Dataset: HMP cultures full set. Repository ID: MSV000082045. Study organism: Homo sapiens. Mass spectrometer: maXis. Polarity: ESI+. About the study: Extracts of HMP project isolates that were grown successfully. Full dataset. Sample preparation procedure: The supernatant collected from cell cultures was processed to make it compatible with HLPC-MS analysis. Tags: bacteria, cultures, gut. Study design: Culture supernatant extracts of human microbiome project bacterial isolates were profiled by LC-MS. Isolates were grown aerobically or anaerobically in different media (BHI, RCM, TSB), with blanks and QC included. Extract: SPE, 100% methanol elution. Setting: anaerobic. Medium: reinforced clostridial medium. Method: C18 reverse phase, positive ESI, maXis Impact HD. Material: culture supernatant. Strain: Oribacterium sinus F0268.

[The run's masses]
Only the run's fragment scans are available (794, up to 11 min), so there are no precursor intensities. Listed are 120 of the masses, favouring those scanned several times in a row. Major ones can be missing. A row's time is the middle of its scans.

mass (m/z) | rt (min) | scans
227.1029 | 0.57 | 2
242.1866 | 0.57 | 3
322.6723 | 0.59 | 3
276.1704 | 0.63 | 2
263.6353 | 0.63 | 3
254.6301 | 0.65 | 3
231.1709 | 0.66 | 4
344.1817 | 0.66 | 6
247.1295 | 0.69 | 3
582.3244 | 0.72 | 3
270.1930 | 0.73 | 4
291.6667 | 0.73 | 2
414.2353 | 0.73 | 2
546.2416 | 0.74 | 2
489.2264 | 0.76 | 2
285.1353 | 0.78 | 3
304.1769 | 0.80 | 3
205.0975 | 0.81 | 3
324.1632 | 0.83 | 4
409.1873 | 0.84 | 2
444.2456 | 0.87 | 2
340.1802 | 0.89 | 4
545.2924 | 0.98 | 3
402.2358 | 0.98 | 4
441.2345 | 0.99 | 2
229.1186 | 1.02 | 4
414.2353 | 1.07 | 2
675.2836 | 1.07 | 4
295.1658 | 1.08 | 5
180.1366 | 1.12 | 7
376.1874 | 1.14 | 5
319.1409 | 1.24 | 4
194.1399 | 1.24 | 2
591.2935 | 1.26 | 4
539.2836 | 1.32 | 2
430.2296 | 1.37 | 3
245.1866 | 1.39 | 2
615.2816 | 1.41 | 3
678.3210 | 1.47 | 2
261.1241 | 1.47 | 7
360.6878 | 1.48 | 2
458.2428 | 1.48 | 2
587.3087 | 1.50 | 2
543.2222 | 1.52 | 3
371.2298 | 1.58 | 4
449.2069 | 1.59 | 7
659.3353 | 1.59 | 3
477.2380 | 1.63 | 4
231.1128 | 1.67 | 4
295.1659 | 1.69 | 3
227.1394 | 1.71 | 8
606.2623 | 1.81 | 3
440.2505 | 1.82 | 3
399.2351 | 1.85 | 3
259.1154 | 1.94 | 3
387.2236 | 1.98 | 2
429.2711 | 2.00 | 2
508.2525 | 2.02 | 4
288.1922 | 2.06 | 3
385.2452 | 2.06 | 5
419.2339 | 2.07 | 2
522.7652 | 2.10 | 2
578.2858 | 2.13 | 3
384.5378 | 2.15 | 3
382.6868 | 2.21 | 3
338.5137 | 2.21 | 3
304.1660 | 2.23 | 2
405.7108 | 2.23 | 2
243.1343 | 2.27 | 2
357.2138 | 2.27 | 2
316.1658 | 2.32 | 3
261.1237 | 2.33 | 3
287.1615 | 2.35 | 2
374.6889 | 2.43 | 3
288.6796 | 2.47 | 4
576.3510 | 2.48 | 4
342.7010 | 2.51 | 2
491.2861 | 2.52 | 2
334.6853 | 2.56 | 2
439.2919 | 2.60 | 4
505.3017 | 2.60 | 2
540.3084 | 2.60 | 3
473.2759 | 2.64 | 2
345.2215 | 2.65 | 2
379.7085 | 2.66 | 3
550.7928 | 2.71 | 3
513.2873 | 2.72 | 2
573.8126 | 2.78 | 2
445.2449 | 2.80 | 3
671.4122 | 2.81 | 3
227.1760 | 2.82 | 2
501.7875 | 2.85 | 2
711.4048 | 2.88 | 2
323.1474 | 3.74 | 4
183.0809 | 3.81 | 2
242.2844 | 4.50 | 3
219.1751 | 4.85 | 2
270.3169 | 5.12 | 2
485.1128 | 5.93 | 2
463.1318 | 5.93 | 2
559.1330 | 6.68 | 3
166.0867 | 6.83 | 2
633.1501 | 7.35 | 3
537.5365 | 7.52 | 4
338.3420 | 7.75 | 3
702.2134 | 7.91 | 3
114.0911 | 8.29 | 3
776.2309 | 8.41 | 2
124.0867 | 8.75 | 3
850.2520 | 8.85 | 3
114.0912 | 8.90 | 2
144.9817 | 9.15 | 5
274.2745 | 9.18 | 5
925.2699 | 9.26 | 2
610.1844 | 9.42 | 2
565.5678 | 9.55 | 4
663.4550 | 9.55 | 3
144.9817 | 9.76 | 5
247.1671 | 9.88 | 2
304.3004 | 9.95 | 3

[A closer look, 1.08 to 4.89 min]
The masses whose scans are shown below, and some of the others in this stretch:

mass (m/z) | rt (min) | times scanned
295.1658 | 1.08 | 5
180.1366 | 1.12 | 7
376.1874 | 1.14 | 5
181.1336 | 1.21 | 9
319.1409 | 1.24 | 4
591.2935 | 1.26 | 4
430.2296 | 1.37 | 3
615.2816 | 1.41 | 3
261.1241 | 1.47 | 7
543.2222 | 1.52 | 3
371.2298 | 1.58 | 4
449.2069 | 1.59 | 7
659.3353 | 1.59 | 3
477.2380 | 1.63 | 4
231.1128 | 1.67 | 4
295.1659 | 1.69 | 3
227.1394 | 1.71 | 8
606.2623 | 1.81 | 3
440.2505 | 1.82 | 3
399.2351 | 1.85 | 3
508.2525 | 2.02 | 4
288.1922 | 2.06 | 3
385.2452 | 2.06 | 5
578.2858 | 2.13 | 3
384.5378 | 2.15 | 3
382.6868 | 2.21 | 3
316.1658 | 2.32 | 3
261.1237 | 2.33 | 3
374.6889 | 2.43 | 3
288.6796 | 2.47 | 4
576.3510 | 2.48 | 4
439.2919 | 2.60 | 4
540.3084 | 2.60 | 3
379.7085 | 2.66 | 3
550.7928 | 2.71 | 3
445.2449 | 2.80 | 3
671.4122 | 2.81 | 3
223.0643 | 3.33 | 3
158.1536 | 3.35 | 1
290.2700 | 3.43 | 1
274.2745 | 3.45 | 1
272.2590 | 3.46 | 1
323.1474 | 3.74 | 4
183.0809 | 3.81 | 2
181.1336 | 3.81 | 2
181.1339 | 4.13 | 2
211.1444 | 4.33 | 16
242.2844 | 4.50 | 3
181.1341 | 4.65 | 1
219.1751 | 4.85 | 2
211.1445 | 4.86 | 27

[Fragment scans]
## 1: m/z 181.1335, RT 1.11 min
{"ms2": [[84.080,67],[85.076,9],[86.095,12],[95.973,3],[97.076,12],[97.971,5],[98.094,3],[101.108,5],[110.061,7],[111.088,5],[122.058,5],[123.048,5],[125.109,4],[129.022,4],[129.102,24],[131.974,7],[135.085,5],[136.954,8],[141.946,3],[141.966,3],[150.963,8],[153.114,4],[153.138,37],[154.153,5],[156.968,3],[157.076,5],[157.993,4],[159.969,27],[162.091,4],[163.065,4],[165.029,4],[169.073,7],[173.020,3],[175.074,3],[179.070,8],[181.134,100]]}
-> Likely formula C10H16N2O ([M+H]+, ion C10H17N2O+). Estimated probability 0.84.
Peak assignments: m/z 84.080 C5H10N+ (loss of C5H7NO); m/z 85.076 C4H9N2+ (loss of C6H8O); m/z 97.076 C5H9N2+ (loss of C5H8O); m/z 101.108 C5H13N2+ (loss of C5H4O); m/z 110.061 C6H8NO+ (loss of C4H9N); m/z 129.102 C6H13N2O+ (loss of C4H4); m/z 153.138 C9H17N2+ (loss of CO); m/z 181.134 C10H17N2O+ (precursor)

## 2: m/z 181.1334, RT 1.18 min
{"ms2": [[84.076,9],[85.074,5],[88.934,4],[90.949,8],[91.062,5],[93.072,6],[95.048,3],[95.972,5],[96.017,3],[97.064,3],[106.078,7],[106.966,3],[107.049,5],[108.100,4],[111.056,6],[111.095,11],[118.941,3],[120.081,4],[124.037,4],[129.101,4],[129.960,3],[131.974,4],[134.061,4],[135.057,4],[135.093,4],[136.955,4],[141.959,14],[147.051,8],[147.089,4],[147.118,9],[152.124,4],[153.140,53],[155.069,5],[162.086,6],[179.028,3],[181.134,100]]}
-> Likely formula C10H16N2O ([M+H]+, ion C10H17N2O+).

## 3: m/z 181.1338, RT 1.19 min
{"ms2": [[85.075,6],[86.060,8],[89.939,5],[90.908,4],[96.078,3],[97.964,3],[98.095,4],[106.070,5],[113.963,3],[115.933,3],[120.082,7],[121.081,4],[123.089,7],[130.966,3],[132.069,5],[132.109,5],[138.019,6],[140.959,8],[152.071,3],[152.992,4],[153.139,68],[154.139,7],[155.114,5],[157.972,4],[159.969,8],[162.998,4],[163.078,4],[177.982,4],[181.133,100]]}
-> Likely formula C10H16N2O ([M+H]+, ion C10H17N2O+). Estimated probability 0.84.
Peak assignments: m/z 85.075 C4H9N2+ (loss of C6H8O); m/z 86.060 C4H8NO+ (loss of C6H9N); m/z 153.139 C9H17N2+ (loss of CO); m/z 181.133 C10H17N2O+ (precursor)

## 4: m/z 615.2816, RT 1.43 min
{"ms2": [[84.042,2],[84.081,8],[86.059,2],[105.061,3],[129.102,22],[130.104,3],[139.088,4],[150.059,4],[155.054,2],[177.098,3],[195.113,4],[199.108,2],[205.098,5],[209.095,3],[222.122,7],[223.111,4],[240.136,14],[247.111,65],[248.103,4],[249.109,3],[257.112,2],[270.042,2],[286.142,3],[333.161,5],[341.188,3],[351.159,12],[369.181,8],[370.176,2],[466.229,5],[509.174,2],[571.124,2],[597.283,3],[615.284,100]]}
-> Likely formula C26H42N6O9S ([M+H]+, ion C26H43N6O9S+). Estimated probability 0.92. Class: Polypeptides.
Chance of each structure for C26H42N6O9S [M+H]+: CSCCC(NC(=O)C1CCCN1C(=O)C(CCC(=O)O)NC(=O)C(CCCCN)NC(=O)C1CCC(=O)N1)C(=O)O (in silico) 23%; other 77%
Peak assignments: m/z 84.081 C5H10N+; m/z 129.102 C6H13N2O+; m/z 150.059 C5H12NO2S+; m/z 177.098 C5H13N4O3+; m/z 195.113 C10H15N2O2+; m/z 222.122 C11H16N3O2+; m/z 615.284 C26H43N6O9S+ (precursor)

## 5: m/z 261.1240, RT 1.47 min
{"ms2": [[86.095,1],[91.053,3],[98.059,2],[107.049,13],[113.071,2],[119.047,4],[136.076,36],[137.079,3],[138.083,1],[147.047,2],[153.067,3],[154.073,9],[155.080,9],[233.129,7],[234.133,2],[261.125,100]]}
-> Tentative: cyclo(tyrosyl-prolyl) (C14H16N2O3, [M+H]+), O=C1C(Cc2ccc(O)cc2)N=C(O)C2CCCN12, or a close isomer.
Peak assignments: m/z 91.053 C7H7+; m/z 98.059 C5H8NO+; m/z 107.049 C7H7O+; m/z 113.071 C5H9N2O+; m/z 136.076 C8H10NO+; m/z 154.073 C7H10N2O2+•; m/z 233.129 C13H17N2O2+ (loss of CO); m/z 261.125 C14H17N2O3+ (precursor)

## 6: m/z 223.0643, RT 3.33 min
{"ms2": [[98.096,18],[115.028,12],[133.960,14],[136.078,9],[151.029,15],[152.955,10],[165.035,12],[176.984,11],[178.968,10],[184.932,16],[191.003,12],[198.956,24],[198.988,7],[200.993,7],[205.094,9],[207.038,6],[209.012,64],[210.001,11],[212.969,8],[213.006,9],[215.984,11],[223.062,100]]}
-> Likely siloxane background ion. This scan alone may not settle the call. Estimated probability 0.93.

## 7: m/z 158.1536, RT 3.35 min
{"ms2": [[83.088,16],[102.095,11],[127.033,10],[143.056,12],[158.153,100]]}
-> Best ion formula, uncertain: C9H20NO+.

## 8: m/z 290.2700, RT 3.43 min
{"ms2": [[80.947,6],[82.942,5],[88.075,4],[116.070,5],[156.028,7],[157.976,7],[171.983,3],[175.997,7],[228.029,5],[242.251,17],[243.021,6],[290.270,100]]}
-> Best ion formula, uncertain: C16H36NO3+. This scan alone may not settle the call.

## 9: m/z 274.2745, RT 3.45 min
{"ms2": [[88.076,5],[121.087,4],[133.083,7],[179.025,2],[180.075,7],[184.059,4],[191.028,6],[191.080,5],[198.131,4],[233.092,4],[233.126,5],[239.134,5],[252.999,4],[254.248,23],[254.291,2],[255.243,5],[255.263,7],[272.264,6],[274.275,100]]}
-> Best ion formula, uncertain: C16H36NO2+.

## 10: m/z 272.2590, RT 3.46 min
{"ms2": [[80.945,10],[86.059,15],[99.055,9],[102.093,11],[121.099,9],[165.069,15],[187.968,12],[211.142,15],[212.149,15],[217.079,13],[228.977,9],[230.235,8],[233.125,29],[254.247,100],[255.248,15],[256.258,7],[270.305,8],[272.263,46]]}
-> Likely formula C16H33NO2 ([M+H]+, ion C16H34NO2+).

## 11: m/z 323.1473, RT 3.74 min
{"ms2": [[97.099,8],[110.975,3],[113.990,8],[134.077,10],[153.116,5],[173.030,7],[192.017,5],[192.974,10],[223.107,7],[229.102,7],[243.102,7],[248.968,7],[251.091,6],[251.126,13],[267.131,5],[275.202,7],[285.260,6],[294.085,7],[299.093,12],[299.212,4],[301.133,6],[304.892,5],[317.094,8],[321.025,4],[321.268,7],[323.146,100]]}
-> Best ion formula, uncertain: C15H24NaO6+. This ion alone may not settle the call.

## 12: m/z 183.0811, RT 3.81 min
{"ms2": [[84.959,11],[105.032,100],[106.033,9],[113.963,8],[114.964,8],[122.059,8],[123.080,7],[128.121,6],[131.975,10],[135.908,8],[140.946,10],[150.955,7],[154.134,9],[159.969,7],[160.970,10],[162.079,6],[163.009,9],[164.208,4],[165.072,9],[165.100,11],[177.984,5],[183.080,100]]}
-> Likely formula C13H10O ([M+H]+, ion C13H11O+).

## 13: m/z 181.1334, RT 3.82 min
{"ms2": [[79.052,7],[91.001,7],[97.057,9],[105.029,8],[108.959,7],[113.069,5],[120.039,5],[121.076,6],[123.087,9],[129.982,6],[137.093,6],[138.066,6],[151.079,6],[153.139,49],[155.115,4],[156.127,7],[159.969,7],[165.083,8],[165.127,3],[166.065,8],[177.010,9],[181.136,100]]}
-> Mass differences fit CO to 153.139. Fragments with one fitting formula: 153.139 C9H17N2+. No formula scored well. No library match.

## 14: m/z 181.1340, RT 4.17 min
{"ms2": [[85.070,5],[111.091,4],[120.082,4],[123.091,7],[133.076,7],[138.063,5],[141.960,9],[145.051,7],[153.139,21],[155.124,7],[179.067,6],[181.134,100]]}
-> Best ion formula, uncertain: C10H17N2O+.

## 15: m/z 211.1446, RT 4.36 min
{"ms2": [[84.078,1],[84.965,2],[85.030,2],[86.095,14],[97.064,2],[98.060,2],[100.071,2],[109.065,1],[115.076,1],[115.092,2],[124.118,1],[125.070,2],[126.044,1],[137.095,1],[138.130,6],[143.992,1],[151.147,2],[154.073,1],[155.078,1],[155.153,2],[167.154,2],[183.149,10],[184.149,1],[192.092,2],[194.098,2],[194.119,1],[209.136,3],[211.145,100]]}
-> Ion formula C11H19N2O2+; adduct and structure open.

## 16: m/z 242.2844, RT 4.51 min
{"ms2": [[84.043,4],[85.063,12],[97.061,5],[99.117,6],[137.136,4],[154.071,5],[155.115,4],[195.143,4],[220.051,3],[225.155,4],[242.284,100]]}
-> Ion formula C16H36N+; adduct and structure open.

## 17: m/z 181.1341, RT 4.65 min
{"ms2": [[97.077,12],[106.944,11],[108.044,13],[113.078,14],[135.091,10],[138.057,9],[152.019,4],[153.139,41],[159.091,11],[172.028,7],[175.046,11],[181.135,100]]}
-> Mass differences fit CO to 153.139, C2H6O to 135.091. Fragments with one fitting formula: 153.139 C9H17N2+, 135.091 C8H11N2+. No formula scored well. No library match.

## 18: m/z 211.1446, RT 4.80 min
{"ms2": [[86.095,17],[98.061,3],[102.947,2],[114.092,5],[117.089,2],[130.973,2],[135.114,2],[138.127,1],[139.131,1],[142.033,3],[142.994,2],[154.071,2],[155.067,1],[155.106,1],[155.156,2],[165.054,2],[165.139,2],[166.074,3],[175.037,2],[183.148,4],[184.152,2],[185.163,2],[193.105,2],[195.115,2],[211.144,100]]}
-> Tentatively Cyclo(proline-leucine), CC(C)CC1NC(=O)C2CCCN2C1=O or a related isomer (C11H18N2O2, [M+H]+).

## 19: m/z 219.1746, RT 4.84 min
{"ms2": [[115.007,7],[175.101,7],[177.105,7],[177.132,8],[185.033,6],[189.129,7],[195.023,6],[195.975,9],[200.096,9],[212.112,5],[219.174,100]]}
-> Best ion formula, uncertain: C15H23O+. This scan alone may not settle the call.

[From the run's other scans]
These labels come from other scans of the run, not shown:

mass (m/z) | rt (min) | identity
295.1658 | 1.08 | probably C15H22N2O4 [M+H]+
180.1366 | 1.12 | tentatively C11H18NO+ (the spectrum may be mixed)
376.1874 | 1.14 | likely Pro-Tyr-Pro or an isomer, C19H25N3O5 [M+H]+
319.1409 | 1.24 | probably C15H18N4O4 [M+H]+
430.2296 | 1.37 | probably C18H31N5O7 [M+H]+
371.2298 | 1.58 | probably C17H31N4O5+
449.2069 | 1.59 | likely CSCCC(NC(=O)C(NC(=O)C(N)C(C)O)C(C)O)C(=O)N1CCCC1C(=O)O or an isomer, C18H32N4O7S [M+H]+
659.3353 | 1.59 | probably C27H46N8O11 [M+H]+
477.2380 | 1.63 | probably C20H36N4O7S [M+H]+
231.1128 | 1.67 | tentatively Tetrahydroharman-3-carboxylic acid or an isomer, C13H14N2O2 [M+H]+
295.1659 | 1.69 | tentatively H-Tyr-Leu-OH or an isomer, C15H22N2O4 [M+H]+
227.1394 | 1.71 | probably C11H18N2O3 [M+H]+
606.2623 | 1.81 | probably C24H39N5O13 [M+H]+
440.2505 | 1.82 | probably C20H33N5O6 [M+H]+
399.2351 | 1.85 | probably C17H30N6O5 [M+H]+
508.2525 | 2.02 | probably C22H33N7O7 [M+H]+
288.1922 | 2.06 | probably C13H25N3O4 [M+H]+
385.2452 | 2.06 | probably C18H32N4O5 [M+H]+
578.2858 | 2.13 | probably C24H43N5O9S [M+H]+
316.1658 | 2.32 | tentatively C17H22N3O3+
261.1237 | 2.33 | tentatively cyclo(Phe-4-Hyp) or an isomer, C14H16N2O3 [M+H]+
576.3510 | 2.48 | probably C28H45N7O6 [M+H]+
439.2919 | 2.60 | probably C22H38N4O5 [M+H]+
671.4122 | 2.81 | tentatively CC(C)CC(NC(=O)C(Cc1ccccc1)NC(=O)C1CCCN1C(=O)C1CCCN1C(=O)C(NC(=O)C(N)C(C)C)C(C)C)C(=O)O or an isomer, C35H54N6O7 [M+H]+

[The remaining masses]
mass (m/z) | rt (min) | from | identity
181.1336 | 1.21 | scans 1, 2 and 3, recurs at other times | probably C10H16N2O [M+H]+ (perhaps background, or a peak's tail)
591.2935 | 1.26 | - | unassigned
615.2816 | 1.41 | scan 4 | probably C26H42N6O9S [M+H]+
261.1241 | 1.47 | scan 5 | tentatively cyclo(tyrosyl-prolyl) or an isomer, C14H16N2O3 [M+H]+
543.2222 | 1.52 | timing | probably [2M+Na]+ of the molecule that gives 261.1241 (tentatively cyclo(tyrosyl-prolyl) or an isomer)
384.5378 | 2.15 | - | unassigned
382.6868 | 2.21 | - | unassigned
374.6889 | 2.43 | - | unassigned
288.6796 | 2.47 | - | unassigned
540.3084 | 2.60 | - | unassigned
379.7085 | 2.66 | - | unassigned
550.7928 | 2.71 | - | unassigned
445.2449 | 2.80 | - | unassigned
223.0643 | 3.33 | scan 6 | probably a siloxane background ion
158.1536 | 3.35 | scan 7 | tentatively C9H20NO+
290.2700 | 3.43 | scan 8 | tentatively C16H36NO3+
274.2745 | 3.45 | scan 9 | tentatively C16H36NO2+
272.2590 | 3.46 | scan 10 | probably C16H33NO2 [M+H]+
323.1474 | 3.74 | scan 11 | tentatively C15H24NaO6+
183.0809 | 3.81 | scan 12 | probably C13H10O [M+H]+
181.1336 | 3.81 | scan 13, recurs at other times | unassigned (perhaps background, or a peak's tail)
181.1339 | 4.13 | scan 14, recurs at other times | tentatively C10H17N2O+ (perhaps background, or a peak's tail)
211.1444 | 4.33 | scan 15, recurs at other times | probably C11H19N2O2+ (perhaps background, or a peak's tail)
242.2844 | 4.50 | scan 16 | probably C16H36N+
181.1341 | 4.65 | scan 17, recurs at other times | unassigned (perhaps background, or a peak's tail)
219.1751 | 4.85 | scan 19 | tentatively C15H23O+
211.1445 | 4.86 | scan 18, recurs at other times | tentatively Cyclo(proline-leucine) or an isomer, C11H18N2O2 [M+H]+ (perhaps background, or a peak's tail)

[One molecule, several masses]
- At 1.47 min, 2 masses probably come from one molecule, tentatively cyclo(tyrosyl-prolyl) or an isomer (C14H16N2O3): 261.1241 [M+H]+ and 543.2222 [2M+Na]+.